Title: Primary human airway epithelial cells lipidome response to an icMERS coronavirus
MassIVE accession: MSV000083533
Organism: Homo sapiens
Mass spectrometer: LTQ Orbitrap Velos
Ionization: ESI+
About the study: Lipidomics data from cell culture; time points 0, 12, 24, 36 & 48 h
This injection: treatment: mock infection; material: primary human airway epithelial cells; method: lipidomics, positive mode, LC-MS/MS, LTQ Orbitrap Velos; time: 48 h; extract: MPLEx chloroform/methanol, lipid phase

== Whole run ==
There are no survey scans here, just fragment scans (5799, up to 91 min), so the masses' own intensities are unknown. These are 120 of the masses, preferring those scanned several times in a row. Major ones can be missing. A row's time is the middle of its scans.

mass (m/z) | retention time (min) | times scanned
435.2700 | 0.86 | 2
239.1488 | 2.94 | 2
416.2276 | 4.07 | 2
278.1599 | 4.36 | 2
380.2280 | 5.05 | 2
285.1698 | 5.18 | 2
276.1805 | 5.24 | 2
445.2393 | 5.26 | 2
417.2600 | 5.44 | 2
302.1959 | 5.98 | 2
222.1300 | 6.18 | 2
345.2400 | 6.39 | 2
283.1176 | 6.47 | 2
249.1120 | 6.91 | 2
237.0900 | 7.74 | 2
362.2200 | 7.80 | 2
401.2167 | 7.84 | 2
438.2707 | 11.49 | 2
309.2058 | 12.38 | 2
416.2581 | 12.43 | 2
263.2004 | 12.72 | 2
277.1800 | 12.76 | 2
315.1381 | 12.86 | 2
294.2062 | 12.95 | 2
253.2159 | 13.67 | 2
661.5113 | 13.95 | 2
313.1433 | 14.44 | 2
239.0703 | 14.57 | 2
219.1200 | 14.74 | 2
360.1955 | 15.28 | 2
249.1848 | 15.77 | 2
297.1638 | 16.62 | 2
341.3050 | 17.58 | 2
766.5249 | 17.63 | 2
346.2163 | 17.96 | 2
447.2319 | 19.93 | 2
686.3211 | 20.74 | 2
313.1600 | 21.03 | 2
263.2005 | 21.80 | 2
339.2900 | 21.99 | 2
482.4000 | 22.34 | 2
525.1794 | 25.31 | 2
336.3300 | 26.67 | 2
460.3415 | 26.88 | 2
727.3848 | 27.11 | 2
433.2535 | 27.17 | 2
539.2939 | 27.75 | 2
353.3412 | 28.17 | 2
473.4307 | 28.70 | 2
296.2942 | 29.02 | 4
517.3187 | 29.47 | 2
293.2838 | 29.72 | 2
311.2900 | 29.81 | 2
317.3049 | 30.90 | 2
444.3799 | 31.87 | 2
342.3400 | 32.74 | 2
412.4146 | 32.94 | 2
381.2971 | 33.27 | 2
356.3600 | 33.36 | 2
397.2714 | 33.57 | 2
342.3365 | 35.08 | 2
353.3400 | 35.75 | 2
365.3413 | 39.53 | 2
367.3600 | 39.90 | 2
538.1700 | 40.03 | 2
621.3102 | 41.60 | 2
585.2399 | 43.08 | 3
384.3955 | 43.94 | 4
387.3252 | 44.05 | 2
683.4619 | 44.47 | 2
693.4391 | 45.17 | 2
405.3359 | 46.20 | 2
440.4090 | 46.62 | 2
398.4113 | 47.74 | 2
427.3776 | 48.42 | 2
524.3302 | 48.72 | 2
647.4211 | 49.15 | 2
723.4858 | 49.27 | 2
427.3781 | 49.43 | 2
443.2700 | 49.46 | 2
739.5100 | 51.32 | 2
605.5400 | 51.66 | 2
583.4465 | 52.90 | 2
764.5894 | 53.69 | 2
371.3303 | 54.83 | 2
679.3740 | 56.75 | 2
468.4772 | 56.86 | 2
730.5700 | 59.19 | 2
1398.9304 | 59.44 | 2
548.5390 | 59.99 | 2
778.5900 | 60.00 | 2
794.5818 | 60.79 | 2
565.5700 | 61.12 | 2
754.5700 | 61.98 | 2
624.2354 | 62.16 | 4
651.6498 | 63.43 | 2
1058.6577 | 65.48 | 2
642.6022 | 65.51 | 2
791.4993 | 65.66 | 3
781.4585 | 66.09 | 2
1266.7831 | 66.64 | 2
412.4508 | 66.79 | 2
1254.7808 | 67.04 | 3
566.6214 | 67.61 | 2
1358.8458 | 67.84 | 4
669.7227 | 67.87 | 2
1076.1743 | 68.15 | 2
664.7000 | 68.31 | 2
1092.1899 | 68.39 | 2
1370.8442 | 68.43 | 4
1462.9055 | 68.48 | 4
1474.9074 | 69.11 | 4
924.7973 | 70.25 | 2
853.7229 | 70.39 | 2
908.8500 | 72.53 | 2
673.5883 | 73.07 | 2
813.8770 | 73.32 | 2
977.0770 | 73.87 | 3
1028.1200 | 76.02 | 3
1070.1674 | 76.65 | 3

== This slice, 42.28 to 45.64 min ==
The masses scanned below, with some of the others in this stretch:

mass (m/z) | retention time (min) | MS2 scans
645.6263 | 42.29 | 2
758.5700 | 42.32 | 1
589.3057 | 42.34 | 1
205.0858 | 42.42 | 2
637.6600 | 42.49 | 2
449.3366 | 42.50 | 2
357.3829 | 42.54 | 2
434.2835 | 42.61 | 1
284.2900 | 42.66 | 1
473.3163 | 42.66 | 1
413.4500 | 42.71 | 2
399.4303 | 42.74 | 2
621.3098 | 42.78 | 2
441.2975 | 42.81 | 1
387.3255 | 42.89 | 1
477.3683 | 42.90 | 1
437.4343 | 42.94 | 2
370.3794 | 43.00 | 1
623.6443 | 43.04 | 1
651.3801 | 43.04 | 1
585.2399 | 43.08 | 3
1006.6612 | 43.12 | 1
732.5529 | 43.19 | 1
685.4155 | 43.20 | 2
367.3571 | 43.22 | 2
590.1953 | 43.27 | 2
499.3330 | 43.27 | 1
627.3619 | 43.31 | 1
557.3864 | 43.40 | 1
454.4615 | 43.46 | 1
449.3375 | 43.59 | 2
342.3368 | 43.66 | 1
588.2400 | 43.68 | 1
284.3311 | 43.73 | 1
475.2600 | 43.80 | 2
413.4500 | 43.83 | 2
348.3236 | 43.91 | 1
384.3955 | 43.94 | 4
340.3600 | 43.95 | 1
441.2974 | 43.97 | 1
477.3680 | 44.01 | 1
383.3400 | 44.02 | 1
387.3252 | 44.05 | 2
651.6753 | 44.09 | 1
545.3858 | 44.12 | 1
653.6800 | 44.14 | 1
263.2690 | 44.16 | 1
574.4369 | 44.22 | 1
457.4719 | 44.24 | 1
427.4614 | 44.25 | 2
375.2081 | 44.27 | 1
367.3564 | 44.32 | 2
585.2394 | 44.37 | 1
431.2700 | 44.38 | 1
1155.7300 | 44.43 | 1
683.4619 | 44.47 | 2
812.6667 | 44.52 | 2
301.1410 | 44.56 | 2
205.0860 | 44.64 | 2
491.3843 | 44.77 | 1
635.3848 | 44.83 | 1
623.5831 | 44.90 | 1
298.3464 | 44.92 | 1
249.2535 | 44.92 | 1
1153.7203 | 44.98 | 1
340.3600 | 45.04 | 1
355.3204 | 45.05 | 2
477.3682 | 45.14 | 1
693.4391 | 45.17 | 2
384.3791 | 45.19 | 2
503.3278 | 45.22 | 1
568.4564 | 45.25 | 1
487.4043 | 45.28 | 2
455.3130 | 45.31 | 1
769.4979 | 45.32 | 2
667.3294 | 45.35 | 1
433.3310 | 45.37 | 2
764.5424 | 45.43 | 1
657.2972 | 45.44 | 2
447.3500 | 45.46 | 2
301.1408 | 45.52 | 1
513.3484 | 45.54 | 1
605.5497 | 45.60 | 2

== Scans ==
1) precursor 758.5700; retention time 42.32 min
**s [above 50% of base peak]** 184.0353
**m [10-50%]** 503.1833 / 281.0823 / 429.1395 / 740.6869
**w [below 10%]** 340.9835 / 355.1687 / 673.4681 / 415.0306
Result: Best ion formula, uncertain: C42H81NO8P+.

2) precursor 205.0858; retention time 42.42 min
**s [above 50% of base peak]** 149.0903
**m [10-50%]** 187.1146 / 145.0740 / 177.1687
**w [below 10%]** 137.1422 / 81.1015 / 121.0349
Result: Best ion formula, uncertain: C12H13O3+. This scan alone may not settle the call. Some main peaks are unassigned, so the spectrum may be mixed.

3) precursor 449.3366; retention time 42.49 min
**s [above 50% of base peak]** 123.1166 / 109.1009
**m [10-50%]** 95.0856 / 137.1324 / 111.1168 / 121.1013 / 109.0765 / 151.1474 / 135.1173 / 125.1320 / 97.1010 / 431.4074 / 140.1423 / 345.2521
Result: Best ion formula, uncertain: C26H45N2O4+. This scan alone may not settle the call. Confidence 0.79.
Assigned peaks: 345.2521 = C21H33N2O2+; 151.1474 = C11H19+; 140.1423 = C9H18N+; 137.1324 = C10H17+; 135.1173 = C10H15+; 125.1320 = C9H17+; 123.1166 = C9H15+; 121.1013 = C9H13+; 111.1168 = C8H15+; 109.1009 = C8H13+; 109.0765 = C6H9N2+; 97.1010 = C7H13+; 95.0856 = C7H11+

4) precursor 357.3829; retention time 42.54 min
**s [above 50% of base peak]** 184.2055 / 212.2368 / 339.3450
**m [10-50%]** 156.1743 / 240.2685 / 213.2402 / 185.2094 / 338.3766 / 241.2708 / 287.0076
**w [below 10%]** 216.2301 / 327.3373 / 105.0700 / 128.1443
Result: Low-mass fragments fit 156.1743 C10H22N+, 105.0700 C8H9+.

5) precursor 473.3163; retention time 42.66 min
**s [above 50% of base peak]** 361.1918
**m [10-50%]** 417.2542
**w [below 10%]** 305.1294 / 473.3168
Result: Ion C29H46O3P+, likely [M+H]+ of C29H45O3P; structure open. Confidence 0.70. Likely class: Benzene and substituted derivatives.
Assigned peaks: 473.3168 = C29H46O3P+ (precursor); 417.2542 = C25H38O3P+ (C4H8 lost); 361.1918 = C21H30O3P+; 305.1294 = C17H22O3P+

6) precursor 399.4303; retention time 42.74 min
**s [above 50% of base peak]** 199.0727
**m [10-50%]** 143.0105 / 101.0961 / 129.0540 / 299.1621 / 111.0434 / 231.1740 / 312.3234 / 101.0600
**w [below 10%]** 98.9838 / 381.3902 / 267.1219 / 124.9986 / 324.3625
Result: Low-mass fragments fit 101.0961 C6H13O+, 101.0600 C5H9O2+.

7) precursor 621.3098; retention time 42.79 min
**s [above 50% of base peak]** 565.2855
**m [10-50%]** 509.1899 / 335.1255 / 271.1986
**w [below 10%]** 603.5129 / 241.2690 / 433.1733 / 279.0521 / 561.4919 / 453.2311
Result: Ion C33H51O7P2+, likely [M+H]+ of C33H50O7P2; structure open. Confidence 0.89. Likely class: Benzene and substituted derivatives. This scan alone may not settle the call.
Ranked candidates for C33H50O7P2 [M+H]+: CC(C)(C)c1ccc(OP2OCC3(CO2)COP(=O)(Oc2ccc(C(C)(C)C)cc2C(C)(C)C)OC3)c(C(C)(C)C)c1: 29%; CC(C)(C)c1ccc(OP2(=O)OCC3(CO2)COP(=O)(c2ccc(C(C)(C)C)cc2C(C)(C)C)OC3)c(C(C)(C)C)c1 (in silico): 3%; none of these: 68%
Assigned peaks: 565.2855 = C30H47O6P2+ (C3H4O lost); 453.2311 = C24H39O4P2+

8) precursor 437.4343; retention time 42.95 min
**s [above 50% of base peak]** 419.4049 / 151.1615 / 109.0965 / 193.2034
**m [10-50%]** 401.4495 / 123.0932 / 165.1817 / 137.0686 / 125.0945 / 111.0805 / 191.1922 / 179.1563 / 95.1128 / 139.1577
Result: Composition C29H57O2+; not identified further. This scan alone may not settle the call. Some main peaks are unassigned, so the spectrum may be mixed.

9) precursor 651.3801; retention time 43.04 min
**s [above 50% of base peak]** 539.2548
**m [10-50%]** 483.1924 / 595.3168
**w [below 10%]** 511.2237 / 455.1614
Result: Formula candidates: C39H56O6P+, score 0.52. The first would be C39H55O6P as [M+H]+. Under C39H56O6P+: fragment formulas: 595.3168 C35H48O6P+, 539.2548 C31H40O6P+, 511.2237 C29H36O6P+, 483.1924 C27H32O6P+, 455.1614 C25H28O6P+. Neutral losses: C4H8 to 595.3168.

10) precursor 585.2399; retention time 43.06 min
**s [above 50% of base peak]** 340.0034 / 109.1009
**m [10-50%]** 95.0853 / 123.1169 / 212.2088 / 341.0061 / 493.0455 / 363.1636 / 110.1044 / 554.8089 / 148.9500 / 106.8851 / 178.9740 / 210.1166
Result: Low-mass fragments fit 123.1169 C9H15+, 109.1009 C8H13+, 95.0853 C7H11+.

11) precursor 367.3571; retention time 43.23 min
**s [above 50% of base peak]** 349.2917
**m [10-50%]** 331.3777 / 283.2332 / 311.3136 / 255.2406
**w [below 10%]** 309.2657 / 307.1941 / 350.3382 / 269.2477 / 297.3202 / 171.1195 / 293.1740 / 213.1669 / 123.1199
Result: Best ion formula, uncertain: C24H47O2+. Some main peaks are unassigned, so the spectrum may be mixed.

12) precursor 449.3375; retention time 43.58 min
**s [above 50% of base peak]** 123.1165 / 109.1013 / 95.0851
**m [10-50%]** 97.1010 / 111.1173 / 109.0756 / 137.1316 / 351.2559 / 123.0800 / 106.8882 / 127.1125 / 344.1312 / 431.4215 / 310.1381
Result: Formula candidates: C26H45N2O4+, score 0.43. Low-mass fragments fit 137.1316 C10H17+, 123.1165 C9H15+, 111.1173 C8H15+, 109.1013 C8H13+, 109.0756 C6H9N2+, 97.1010 C7H13+, 95.0851 C7H11+.

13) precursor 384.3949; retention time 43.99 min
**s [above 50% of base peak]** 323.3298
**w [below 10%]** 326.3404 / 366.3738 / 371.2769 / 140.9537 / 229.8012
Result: Formula candidates: C23H50N3O+, score 0.28.

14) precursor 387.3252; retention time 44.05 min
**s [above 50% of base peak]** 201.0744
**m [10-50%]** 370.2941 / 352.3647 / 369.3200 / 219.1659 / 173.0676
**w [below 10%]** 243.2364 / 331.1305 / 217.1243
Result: Best ion formula, uncertain: C26H43O2+. Some main peaks are unassigned, so the spectrum may be mixed.

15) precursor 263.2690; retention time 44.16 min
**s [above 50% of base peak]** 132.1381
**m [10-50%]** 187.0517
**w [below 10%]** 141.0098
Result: Best ion formula, uncertain: C14H35N2O2+. Confidence 0.74.
Assigned peaks: 132.1381 = C7H18NO+

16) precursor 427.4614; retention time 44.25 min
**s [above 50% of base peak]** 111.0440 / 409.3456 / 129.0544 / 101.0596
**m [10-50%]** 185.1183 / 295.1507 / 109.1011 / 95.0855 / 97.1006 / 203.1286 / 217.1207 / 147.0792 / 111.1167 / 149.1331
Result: Low-mass fragments fit 149.1331 C11H17+, 111.1167 C8H15+, 111.0440 C6H7O2+, 109.1011 C8H13+, 101.0596 C5H9O2+, 97.1006 C7H13+, 95.0855 C7H11+.

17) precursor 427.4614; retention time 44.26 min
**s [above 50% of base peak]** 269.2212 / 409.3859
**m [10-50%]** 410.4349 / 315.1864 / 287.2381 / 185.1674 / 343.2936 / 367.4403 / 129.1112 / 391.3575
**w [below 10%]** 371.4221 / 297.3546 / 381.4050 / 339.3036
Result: Neutral losses: NH3 to 410.4349, C2H4O2 to 367.4403.

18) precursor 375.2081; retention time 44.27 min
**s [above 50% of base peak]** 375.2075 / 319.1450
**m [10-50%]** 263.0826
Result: Formula candidates: C22H32O3P+, score 0.27; C23H32ClO2+, score 0.12; C24H27N2O2+, score 0.10. Neutral losses: C4H8 to 319.1450.

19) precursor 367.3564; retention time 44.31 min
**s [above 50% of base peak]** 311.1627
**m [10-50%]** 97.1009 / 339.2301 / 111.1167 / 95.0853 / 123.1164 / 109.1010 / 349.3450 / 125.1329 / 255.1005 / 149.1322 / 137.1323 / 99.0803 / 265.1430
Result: Ion C24H47O2+, likely [M+H]+ of C24H46O2; structure open. Confidence 0.72.
Assigned peaks: 349.3450 = C24H45O+ (H2O lost); 149.1322 = C11H17+; 137.1323 = C10H17+; 125.1329 = C9H17+; 123.1164 = C9H15+; 111.1167 = C8H15+; 109.1010 = C8H13+; 99.0803 = C6H11O+; 97.1009 = C7H13+; 95.0853 = C7H11+

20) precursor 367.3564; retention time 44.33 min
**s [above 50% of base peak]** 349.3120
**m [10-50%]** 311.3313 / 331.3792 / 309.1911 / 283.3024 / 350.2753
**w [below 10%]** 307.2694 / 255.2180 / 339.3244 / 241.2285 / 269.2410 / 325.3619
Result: Best ion formula, uncertain: C24H47O2+. Some main peaks are unassigned, so the spectrum may be mixed.

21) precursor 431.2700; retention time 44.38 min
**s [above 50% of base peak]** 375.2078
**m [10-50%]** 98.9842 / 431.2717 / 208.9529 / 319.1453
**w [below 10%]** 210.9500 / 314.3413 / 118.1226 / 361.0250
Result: Neutral losses: C4H8 to 375.2078. Low-mass fragments fit 118.1226 C6H16NO+.

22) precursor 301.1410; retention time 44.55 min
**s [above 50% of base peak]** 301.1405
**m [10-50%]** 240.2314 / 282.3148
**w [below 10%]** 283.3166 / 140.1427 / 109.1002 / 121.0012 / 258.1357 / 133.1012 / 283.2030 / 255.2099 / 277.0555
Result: Neutral losses: HNCO to 258.1357. Low-mass fragments fit 140.1427 C9H18N+, 133.1012 C10H13+, 109.1002 C8H13+.

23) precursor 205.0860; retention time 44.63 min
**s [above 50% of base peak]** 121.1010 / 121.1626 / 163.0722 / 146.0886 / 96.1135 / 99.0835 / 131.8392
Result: Best ion formula, uncertain: C12H13O3+.

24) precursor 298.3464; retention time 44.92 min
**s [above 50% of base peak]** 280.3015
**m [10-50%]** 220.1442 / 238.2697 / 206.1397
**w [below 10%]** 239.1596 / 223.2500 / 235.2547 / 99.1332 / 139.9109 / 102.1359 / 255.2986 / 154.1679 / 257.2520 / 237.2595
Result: Best ion formula, uncertain: C20H44N+. Some main peaks are unassigned, so the spectrum may be mixed.

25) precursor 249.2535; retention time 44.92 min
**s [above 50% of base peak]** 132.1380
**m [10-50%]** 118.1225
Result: Low-mass fragments fit 132.1380 C7H18NO+, 118.1225 C6H16NO+.

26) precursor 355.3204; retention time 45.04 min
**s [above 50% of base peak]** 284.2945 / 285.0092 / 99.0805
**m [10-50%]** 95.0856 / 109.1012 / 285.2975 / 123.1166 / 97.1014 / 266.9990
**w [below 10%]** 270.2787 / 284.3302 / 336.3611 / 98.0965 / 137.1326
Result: Low-mass fragments fit 137.1326 C10H17+, 123.1166 C9H15+, 109.1012 C8H13+, 99.0805 C6H11O+, 98.0965 C6H12N+, 97.1014 C7H13+, 95.0856 C7H11+.

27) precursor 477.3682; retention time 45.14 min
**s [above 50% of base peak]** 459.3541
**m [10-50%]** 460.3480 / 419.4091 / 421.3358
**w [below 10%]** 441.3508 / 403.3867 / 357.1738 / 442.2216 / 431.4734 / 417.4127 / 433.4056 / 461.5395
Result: Best ion formula, uncertain: C28H49N2O4+.

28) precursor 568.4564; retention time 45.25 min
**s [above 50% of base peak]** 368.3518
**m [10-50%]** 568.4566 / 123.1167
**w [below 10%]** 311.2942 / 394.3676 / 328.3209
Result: Best ion formula, uncertain: C33H62NO6+. Confidence 0.85.
Assigned peaks: 568.4566 = C33H62NO6+ (precursor); 394.3676 = C25H48NO2+; 368.3518 = C23H46NO2+; 328.3209 = C20H42NO2+; 311.2942 = C20H39O2+; 123.1167 = C9H15+

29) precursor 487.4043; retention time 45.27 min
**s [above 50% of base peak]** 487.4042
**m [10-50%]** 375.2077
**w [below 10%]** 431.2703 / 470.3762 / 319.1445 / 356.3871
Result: Best ion formula, uncertain: C34H51N2+. This scan alone may not settle the call.

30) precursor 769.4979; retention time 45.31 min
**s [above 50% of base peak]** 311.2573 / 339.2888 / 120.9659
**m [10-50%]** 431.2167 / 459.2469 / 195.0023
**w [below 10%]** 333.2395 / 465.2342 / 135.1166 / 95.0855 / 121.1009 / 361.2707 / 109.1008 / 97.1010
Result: Best ion formula, uncertain: C40H75NaO10P+. Confidence 0.69. Likely class: Glycerophospholipids.
Assigned peaks: 459.2469 = C21H41NaO7P+; 361.2707 = C21H38NaO3+; 339.2888 = C21H39O3+; 333.2395 = C19H34NaO3+; 311.2573 = C19H35O3+; 195.0023 = C3H9NaO6P+; 135.1166 = C10H15+; 121.1009 = C9H13+; 109.1008 = C8H13+; 97.1010 = C7H13+; 95.0855 = C7H11+

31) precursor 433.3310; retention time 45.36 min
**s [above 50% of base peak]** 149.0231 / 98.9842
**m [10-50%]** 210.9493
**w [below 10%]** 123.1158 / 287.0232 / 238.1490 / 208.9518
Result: Best ion formula, uncertain: C27H45O4+. Confidence 0.58.
Ranked candidates for C27H44O4 [M+H]+: 2-O-decyl 1-O-nonyl benzene-1,2-dicarboxylate, CCCCCCCCCCOC(=O)c1ccccc1C(=O)OCCCCCCCCC: 16%; none of these: 84%
Assigned peaks: 149.0231 = C8H5O3+; 123.1158 = C9H15+

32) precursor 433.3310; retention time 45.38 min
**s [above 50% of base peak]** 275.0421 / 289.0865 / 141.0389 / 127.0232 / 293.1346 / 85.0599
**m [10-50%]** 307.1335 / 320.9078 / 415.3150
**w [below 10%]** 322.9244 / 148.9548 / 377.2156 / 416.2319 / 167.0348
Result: Best ion formula, uncertain: C27H45O4+. The call may need more than this one scan. Some main peaks are unassigned, so the spectrum may be mixed.

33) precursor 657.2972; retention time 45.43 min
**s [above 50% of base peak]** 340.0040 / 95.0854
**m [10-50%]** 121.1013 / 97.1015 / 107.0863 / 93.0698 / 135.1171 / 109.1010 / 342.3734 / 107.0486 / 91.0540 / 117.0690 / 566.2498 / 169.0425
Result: Low-mass fragments fit 135.1171 C10H15+, 121.1013 C9H13+, 117.0690 C9H9+, 109.1010 C8H13+, 97.1015 C7H13+, 95.0854 C7H11+, 93.0698 C7H9+, 91.0540 C7H7+.

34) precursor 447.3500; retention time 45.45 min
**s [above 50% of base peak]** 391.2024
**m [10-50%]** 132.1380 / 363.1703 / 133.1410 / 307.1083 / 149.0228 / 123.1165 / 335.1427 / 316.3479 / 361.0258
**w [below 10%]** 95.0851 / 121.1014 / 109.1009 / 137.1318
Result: Low-mass fragments fit 137.1318 C10H17+, 132.1380 C7H18NO+, 123.1165 C9H15+, 121.1014 C9H13+, 109.1009 C8H13+, 95.0851 C7H11+.

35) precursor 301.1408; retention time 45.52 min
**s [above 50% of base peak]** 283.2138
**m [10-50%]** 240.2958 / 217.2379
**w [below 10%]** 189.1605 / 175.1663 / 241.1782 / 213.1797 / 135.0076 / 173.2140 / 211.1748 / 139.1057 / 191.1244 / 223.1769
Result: Best ion formula, uncertain: C16H22NaO4+. Some main peaks are unassigned, so the spectrum may be mixed.

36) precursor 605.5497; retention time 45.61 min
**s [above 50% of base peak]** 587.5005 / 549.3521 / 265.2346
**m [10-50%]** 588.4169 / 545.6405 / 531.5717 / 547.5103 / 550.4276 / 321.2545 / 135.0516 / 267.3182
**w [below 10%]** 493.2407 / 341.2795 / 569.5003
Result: Composition C39H73O4+; not identified further. This scan alone may not settle the call. Some main peaks are unassigned, so the spectrum may be mixed.

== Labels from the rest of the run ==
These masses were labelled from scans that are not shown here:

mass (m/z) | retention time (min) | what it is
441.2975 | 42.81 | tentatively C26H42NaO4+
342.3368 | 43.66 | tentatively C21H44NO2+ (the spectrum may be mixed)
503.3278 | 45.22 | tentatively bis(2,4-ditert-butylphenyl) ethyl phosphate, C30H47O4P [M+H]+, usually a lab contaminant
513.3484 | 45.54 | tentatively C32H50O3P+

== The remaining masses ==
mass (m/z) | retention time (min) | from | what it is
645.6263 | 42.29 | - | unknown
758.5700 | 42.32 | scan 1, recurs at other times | tentatively C42H81NO8P+ (perhaps background, or a peak's tail)
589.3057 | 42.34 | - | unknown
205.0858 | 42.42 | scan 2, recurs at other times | tentatively C12H13O3+ (the spectrum may be mixed) (perhaps background, or a peak's tail)
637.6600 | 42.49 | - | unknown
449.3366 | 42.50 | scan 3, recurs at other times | tentatively C26H45N2O4+ (perhaps background, or a peak's tail)
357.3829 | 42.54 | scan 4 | unknown
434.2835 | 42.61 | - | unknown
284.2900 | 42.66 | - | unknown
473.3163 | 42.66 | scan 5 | probably C29H45O3P [M+H]+
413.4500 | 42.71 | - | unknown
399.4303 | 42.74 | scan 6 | unknown
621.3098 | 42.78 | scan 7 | probably C33H50O7P2 [M+H]+
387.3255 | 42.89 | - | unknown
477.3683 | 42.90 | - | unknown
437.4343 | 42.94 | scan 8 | probably C29H57O2+ (the spectrum may be mixed)
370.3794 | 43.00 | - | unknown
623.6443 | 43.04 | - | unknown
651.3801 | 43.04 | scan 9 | unknown
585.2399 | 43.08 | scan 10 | unknown
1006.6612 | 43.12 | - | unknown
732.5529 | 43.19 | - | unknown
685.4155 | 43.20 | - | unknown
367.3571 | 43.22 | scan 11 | tentatively C24H47O2+ (the spectrum may be mixed)
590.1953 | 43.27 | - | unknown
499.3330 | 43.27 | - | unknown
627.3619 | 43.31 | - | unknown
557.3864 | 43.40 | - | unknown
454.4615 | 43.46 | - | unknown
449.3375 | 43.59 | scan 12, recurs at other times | unknown (perhaps background, or a peak's tail)
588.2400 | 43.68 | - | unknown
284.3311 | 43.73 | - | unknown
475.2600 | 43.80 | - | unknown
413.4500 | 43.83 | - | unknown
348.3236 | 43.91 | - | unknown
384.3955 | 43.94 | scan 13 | unknown
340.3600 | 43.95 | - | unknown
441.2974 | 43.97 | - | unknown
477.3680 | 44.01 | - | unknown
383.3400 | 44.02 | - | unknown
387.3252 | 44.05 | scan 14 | tentatively C26H43O2+ (the spectrum may be mixed)
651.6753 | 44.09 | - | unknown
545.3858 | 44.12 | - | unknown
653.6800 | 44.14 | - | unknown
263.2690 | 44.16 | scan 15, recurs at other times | tentatively C14H35N2O2+ (perhaps background, or a peak's tail)
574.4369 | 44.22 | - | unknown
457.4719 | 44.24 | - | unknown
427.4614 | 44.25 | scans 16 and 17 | unknown
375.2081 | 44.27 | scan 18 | unknown
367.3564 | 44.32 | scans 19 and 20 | probably C24H46O2 [M+H]+
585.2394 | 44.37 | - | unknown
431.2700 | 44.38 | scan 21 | unknown
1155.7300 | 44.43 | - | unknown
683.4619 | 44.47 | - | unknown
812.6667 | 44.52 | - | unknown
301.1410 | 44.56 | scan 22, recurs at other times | unknown (perhaps background, or a peak's tail)
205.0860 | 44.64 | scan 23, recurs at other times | tentatively C12H13O3+ (perhaps background, or a peak's tail)
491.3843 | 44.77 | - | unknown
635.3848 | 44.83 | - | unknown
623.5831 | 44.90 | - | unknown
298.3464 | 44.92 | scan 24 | tentatively C20H44N+ (the spectrum may be mixed)
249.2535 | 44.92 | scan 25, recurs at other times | unknown (perhaps background, or a peak's tail)
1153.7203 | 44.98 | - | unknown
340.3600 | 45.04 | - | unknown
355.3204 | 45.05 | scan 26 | unknown
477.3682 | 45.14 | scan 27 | tentatively C28H49N2O4+
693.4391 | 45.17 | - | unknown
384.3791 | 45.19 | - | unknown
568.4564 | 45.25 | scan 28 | tentatively C33H62NO6+
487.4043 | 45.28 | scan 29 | tentatively C34H51N2+
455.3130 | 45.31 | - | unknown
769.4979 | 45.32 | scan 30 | tentatively C40H75NaO10P+
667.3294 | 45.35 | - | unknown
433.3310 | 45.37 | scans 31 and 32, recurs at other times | tentatively C27H45O4+ (perhaps background, or a peak's tail)
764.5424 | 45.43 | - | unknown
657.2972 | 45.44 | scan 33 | unknown
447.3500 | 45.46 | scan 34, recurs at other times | unknown (perhaps background, or a peak's tail)
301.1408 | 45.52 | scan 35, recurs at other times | tentatively C16H22NaO4+ (the spectrum may be mixed) (perhaps background, or a peak's tail)
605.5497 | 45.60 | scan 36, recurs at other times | probably C39H73O4+ (the spectrum may be mixed) (perhaps background, or a peak's tail)